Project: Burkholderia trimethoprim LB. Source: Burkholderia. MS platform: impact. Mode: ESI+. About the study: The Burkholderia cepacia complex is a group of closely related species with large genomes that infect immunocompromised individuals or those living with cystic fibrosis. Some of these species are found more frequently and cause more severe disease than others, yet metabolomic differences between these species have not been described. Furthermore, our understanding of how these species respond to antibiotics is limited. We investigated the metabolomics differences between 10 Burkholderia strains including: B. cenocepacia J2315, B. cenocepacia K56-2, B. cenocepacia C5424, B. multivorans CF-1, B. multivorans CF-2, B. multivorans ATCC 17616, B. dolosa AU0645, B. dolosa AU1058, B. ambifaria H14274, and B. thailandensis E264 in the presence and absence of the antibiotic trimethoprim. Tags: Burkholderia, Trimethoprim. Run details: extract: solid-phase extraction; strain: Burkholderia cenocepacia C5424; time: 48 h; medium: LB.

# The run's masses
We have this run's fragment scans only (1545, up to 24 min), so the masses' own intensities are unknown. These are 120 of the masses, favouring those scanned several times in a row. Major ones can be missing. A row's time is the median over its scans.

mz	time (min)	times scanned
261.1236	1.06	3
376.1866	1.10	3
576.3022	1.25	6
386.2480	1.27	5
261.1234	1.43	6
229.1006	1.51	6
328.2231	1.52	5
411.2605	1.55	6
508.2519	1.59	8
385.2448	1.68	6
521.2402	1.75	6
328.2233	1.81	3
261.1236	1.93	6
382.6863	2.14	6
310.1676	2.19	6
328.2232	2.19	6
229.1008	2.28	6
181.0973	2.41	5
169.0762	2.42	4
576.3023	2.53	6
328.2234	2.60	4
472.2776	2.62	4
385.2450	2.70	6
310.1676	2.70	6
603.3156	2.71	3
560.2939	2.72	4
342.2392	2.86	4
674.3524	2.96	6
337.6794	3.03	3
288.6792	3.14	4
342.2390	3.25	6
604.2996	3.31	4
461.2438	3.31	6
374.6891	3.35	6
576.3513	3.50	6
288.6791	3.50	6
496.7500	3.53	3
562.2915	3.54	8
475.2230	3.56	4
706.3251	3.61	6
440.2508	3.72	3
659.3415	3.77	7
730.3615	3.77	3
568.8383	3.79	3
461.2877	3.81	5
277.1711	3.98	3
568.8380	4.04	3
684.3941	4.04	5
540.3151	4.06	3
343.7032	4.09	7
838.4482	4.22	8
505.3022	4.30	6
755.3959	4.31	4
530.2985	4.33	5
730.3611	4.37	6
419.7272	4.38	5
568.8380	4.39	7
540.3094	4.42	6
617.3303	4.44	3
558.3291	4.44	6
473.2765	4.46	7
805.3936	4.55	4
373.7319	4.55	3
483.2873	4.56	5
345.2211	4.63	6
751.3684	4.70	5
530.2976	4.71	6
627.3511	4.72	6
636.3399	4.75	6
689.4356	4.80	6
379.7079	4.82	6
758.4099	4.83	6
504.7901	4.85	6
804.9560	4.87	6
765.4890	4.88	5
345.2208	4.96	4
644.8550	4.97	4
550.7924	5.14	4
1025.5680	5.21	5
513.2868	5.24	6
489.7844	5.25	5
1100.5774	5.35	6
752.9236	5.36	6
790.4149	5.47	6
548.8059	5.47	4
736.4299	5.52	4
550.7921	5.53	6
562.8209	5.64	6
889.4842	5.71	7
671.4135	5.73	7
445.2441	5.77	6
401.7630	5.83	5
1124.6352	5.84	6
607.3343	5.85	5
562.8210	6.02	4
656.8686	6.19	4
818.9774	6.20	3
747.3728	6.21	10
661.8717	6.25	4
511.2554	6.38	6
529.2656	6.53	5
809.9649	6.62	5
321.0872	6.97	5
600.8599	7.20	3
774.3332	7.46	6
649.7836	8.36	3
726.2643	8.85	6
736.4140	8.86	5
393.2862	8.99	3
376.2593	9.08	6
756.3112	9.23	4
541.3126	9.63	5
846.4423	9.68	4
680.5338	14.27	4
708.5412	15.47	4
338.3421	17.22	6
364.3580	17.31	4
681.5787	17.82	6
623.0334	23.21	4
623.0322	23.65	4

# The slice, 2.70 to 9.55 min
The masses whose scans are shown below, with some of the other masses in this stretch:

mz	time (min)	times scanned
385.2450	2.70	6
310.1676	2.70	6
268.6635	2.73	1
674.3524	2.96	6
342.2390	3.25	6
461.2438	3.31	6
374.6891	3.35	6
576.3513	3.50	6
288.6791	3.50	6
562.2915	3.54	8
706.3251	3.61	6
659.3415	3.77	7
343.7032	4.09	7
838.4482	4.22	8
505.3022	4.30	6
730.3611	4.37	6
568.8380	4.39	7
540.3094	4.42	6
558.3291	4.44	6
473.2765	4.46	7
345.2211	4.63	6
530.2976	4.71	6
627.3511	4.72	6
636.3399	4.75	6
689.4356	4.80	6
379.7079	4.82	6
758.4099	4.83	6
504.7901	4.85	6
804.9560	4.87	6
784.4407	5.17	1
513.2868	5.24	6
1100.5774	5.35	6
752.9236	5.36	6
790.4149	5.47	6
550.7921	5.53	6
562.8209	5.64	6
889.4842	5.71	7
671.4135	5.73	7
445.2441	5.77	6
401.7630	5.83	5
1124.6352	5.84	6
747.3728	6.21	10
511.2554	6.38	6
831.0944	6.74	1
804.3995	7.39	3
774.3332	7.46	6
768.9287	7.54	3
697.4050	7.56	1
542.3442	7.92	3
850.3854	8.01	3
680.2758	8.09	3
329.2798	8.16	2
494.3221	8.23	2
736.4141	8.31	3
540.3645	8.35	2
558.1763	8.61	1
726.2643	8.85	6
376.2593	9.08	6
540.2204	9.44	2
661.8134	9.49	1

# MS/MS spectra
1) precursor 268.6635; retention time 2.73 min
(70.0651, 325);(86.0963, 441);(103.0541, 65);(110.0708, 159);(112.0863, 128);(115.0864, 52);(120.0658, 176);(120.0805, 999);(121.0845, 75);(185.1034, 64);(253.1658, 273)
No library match. No formula scored well.

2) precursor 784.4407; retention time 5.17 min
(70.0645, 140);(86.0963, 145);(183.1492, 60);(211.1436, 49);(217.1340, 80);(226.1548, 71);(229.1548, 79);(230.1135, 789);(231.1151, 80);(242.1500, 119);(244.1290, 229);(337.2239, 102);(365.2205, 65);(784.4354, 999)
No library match. No formula scored well. Small ions: 86.0963 C5H12N+, 70.0645 C4H8N+. Commonly read as 86.0963 (leucine or isoleucine immonium), 70.0645 (proline immonium), though other structures fit.

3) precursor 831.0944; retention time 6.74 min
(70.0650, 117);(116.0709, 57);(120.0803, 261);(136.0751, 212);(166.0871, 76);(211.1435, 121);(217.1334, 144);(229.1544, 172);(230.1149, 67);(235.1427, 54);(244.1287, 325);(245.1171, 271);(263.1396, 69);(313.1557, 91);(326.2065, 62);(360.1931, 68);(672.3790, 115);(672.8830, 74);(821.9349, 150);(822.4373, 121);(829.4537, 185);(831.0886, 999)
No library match. No formula scored well. Small ions: 120.0803 C8H10N+, 116.0709 C5H10NO2+, 70.0650 C4H8N+. Commonly read as 120.0803 (phenylalanine immonium), 70.0650 (proline immonium), though other structures fit.

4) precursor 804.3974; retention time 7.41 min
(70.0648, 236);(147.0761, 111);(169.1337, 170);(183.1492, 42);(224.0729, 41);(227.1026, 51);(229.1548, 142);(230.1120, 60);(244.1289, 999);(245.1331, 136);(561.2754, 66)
Best ion formula, uncertain: C41H54N7O10+. Another ion of the same compound would help confirm this. Confidence 0.70.
Peak formulas, by exact mass: m/z 70.0648 C4H8N+ | m/z 147.0761 C5H11N2O3+ | m/z 169.1337 C9H17N2O+ | m/z 561.2754 C36H37N2O4+

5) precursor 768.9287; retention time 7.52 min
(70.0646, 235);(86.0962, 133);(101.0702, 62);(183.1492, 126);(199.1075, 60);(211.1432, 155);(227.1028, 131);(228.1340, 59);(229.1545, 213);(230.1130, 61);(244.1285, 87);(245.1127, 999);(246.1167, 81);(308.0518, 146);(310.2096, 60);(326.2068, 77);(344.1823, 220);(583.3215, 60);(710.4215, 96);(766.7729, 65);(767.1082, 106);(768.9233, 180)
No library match. No formula scored well. Small ions: 101.0702 C4H9N2O+, 86.0962 C5H12N+, 70.0646 C4H8N+. Commonly read as 70.0646 (proline immonium), though other structures fit.

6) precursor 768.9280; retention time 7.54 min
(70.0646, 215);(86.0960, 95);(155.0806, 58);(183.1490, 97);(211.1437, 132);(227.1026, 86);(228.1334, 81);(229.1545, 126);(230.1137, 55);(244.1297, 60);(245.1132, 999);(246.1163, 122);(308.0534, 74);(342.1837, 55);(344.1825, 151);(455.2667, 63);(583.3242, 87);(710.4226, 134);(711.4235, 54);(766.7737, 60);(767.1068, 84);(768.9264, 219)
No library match. No formula scored well. Small ions: 86.0960 C5H12N+, 70.0646 C4H8N+. Commonly read as 70.0646 (proline immonium), though other structures fit.

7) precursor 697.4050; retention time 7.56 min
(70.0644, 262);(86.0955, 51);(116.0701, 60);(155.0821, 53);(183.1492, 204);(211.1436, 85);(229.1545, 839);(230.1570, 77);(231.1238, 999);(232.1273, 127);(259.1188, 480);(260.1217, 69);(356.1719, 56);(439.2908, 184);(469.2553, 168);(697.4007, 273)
Best ion formula, uncertain: C35H53N8O7+. Confidence 0.53.
Peak formulas, by exact mass: m/z 70.0644 C4H8N+ | m/z 86.0955 C5H12N+ | m/z 116.0701 C5H10NO2+ | m/z 155.0821 C7H11N2O2+ | m/z 211.1436 C11H19N2O2+ | m/z 231.1238 C12H15N4O+ | m/z 259.1188 C13H15N4O2+ | m/z 356.1719 C18H22N5O3+ | m/z 697.4007 C35H53N8O7+ precursor

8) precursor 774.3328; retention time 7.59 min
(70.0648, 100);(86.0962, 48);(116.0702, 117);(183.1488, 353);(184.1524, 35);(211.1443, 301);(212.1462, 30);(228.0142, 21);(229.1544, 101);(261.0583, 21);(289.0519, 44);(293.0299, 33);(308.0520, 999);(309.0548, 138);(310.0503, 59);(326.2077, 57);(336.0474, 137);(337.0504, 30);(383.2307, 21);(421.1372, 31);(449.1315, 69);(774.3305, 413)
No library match. No formula scored well. Small ions: 116.0702 C5H10NO2+, 70.0648 C4H8N+.

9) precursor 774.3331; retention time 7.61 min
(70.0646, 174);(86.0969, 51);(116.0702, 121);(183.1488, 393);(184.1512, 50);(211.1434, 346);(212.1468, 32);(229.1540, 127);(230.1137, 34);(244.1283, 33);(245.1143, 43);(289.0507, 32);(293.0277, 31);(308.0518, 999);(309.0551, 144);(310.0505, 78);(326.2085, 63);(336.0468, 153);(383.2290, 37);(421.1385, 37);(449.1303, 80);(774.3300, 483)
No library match. No formula scored well. Small ions: 116.0702 C5H10NO2+, 86.0969 C5H12N+, 70.0646 C4H8N+. Commonly read as 70.0646 (proline immonium), though other structures fit.

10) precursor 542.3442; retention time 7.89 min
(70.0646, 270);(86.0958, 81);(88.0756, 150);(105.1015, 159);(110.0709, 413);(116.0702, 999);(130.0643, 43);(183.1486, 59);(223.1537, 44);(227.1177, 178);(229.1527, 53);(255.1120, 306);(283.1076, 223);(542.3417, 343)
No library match. Tentative formulas, best first: C27H48N3O8+ 0.25. Small ions: 116.0702 C5H10NO2+, 110.0709 C5H8N3+, 105.1015 C4H13N2O+, 88.0756 C4H10NO+, 86.0958 C5H12N+, 70.0646 C4H8N+. Commonly read as 110.0709 (histidine immonium), 70.0646 (proline immonium), though other structures fit.

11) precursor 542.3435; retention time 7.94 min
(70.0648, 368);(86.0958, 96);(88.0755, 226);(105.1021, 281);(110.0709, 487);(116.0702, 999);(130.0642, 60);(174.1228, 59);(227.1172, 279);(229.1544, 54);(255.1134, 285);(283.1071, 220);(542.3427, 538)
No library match. Tentative formulas, best first: C27H48N3O8+ 0.38. Small ions: 174.1228 C7H16N3O2+, 130.0642 C9H8N+, 116.0702 C5H10NO2+, 110.0709 C5H8N3+, 105.1021 C4H13N2O+, 88.0755 C4H10NO+, 86.0958 C5H12N+, 70.0648 C4H8N+. Commonly read as 110.0709 (histidine immonium), 70.0648 (proline immonium), though other structures fit.

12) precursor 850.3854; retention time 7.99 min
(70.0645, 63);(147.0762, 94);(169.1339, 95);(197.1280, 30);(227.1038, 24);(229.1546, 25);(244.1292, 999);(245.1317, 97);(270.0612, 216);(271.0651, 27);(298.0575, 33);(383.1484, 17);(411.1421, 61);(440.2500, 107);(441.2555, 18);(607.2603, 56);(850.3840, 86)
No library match. No formula scored well. Small ions: 169.1339 C9H17N2O+, 147.0762 C5H11N2O3+, 70.0645 C4H8N+.

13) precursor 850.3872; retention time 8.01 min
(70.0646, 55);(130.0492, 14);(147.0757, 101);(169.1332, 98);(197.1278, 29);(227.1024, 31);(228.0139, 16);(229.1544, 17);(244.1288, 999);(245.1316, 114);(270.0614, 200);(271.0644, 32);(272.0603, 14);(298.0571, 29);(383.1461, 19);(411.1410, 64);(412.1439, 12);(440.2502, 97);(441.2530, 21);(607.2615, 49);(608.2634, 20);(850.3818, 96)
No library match. No formula scored well. Small ions: 147.0757 C5H11N2O3+, 70.0646 C4H8N+.

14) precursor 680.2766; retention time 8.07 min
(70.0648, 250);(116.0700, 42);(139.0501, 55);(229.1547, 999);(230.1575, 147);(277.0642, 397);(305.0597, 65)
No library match. No formula scored well. Small ions: 139.0501 C6H7N2O2+, 70.0648 C4H8N+. Commonly read as 70.0648 (proline immonium), though other structures fit.

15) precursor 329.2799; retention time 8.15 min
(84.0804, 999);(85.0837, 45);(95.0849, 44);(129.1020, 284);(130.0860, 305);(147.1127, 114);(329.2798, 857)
Tentatively Lauroyl Lysine, CCCCCCCCCCCC(=O)NCCCCC(N)C(=O)O or a related isomer (C18H36N2O3, [M+H]+). Confidence 0.64. Class: Carboxylic acids and derivatives.
Peak formulas, by exact mass: m/z 84.0804 C5H10N+ | m/z 95.0849 C7H11+ | m/z 129.1020 C6H13N2O+ | m/z 130.0860 C6H12NO2+ | m/z 147.1127 C6H15N2O2+ | m/z 329.2798 C18H37N2O3+ precursor

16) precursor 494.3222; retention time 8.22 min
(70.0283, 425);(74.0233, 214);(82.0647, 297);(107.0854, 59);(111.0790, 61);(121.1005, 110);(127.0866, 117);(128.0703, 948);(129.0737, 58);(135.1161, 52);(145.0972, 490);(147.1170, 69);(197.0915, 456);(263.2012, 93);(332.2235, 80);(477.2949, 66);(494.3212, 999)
Best ion formula, uncertain: C26H44N3O6+. Confidence 0.82.
Peak formulas, by exact mass: m/z 70.0283 C3H4NO+ | m/z 74.0233 C2H4NO2+ | m/z 82.0647 C5H8N+ | m/z 107.0854 C8H11+ | m/z 121.1005 C9H13+ | m/z 127.0866 C6H11N2O+ | m/z 128.0703 C6H10NO2+ | m/z 135.1161 C10H15+ | m/z 145.0972 C6H13N2O2+ | m/z 147.1170 C11H15+ | m/z 197.0915 C9H13N2O3+ | m/z 263.2012 C17H27O2+ | m/z 477.2949 C26H41N2O6+ (NH3 lost) | m/z 494.3212 C26H44N3O6+ precursor

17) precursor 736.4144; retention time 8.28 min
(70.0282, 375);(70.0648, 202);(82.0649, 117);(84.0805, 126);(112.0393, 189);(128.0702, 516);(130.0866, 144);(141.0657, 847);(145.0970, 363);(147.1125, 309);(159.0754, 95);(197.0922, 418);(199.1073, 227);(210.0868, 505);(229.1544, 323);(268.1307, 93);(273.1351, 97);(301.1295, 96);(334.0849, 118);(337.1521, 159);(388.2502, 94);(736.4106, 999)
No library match. No formula scored well. Small ions: 159.0754 C6H11N2O3+, 147.1125 C6H15N2O2+, 145.0970 C6H13N2O2+, 141.0657 C6H9N2O2+, 130.0866 C6H12NO2+, 112.0393 C5H6NO2+, 84.0805 C5H10N+, 82.0649 C5H8N+, 70.0648 C4H8N+, 70.0282 C3H4NO+. Commonly read as 70.0648 (proline immonium), though other structures fit.

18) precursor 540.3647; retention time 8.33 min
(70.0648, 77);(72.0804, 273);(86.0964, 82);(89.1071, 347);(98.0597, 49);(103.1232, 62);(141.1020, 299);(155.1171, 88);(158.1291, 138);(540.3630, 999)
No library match. Tentative formulas, best first: C28H50N3O7+ 0.41. Small ions: 141.1020 C7H13N2O+, 103.1232 C5H15N2+, 89.1071 C4H13N2+, 86.0964 C5H12N+, 72.0804 C4H10N+, 70.0648 C4H8N+. Commonly read as 86.0964 (leucine or isoleucine immonium), 70.0648 (proline immonium), though other structures fit.

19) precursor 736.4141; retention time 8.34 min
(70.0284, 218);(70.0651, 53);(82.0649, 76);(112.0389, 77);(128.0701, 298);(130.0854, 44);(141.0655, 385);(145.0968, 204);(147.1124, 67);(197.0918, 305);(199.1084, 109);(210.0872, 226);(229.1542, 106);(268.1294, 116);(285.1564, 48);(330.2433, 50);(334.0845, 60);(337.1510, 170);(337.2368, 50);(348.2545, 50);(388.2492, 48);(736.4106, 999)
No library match. No formula scored well. Small ions: 147.1124 C6H15N2O2+, 145.0968 C6H13N2O2+, 141.0655 C6H9N2O2+, 112.0389 C5H6NO2+, 82.0649 C5H8N+, 70.0651 C4H8N+, 70.0284 C3H4NO+.

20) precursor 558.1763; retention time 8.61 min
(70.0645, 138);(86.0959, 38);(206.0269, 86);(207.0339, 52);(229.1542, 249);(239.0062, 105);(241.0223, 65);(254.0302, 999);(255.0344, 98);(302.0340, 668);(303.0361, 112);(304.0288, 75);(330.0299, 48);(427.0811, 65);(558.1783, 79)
C24H36N3O6S3+; most likely C24H35N3O6S3 as [M+H]+. No structure assigned. Confidence 0.73.
Peak formulas, by exact mass: m/z 70.0645 C4H8N+ | m/z 206.0269 C10H8NO2S+ | m/z 239.0062 C10H9NO2S2+• | m/z 254.0302 C11H12NO2S2+ | m/z 304.0288 C11H14NO5S2+ | m/z 427.0811 C18H23N2O4S3+ | m/z 558.1783 C24H36N3O6S3+ precursor

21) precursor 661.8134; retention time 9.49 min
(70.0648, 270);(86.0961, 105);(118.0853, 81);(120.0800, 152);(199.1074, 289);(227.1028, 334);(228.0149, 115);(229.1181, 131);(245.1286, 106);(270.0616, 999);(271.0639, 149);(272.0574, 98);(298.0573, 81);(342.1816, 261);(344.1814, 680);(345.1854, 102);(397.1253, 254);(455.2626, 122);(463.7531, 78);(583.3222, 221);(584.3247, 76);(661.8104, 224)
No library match. No formula scored well. Small ions: 120.0800 C8H10N+, 118.0853 C5H12NO2+, 86.0961 C5H12N+, 70.0648 C4H8N+. Commonly read as 120.0800 (phenylalanine immonium), 70.0648 (proline immonium), though other structures fit.

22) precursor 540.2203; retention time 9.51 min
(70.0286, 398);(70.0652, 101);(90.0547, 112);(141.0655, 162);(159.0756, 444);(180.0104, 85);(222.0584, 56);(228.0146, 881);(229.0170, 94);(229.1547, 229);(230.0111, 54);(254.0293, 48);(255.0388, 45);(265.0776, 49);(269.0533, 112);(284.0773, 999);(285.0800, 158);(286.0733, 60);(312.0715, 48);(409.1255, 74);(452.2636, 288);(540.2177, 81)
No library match. Tentative formulas, best first: C25H38N3O6S2+ 0.13. Small ions: 159.0756 C6H11N2O3+, 141.0655 C6H9N2O2+, 90.0547 C3H8NO2+, 70.0652 C4H8N+, 70.0286 C3H4NO+.

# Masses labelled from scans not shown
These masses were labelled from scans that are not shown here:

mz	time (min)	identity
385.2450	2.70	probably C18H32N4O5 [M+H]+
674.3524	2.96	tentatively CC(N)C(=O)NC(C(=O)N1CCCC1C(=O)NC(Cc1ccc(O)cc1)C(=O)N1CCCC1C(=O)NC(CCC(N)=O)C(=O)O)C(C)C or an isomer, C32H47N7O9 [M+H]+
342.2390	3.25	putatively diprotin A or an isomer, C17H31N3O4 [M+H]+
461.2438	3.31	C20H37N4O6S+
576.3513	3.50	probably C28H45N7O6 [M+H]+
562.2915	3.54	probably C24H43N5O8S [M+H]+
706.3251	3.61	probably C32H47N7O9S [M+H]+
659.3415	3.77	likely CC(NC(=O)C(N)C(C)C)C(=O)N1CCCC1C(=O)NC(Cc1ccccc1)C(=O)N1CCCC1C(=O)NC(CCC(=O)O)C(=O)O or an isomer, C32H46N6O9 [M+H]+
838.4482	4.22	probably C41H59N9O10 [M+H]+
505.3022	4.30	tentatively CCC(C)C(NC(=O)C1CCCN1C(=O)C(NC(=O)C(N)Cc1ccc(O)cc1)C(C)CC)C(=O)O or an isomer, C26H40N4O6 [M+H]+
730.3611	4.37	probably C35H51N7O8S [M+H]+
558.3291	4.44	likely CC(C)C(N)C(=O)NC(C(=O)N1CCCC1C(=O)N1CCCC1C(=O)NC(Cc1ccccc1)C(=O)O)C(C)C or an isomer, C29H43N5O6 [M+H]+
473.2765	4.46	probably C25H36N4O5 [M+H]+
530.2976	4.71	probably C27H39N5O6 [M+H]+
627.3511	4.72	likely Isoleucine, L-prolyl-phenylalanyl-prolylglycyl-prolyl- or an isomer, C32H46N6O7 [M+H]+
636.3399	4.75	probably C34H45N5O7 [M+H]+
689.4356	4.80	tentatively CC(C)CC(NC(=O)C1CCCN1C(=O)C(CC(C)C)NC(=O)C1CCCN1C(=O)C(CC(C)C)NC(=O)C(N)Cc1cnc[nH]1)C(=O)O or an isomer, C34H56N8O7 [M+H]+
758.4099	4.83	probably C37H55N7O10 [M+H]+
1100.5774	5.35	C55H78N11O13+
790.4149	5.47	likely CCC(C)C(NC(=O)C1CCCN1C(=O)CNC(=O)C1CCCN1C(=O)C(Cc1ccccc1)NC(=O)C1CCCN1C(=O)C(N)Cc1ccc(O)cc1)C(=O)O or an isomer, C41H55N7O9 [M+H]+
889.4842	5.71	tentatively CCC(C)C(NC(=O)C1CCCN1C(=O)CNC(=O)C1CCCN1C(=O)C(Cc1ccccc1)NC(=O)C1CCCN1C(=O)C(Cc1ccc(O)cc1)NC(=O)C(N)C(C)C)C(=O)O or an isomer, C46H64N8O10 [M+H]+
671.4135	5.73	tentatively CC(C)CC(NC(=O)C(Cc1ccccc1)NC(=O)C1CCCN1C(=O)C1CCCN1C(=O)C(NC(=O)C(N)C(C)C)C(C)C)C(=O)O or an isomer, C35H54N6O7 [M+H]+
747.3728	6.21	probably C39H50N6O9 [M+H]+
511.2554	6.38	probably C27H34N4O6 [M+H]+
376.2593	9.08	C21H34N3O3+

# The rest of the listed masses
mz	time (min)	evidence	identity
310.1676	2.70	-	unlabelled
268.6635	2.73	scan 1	unlabelled
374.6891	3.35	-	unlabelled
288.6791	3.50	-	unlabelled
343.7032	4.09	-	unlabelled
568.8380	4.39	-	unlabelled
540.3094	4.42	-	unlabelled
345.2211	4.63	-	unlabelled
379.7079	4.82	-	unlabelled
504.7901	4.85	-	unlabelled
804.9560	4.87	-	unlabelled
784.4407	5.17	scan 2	unlabelled
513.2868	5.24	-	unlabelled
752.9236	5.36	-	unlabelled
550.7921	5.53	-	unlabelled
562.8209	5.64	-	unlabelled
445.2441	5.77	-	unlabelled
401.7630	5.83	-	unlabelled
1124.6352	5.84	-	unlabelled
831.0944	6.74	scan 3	unlabelled
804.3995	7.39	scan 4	tentatively C41H54N7O10+
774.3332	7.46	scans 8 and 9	unlabelled
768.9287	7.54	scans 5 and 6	unlabelled
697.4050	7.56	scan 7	tentatively C35H53N8O7+
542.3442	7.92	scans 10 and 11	unlabelled
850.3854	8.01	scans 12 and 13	unlabelled
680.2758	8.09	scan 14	unlabelled
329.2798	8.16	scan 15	tentatively Lauroyl Lysine or an isomer, C18H36N2O3 [M+H]+
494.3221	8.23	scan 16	tentatively C26H44N3O6+
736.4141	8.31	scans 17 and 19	unlabelled
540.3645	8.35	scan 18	unlabelled
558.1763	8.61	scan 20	probably C24H35N3O6S3 [M+H]+
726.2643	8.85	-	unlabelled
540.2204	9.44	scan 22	unlabelled
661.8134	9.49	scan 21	unlabelled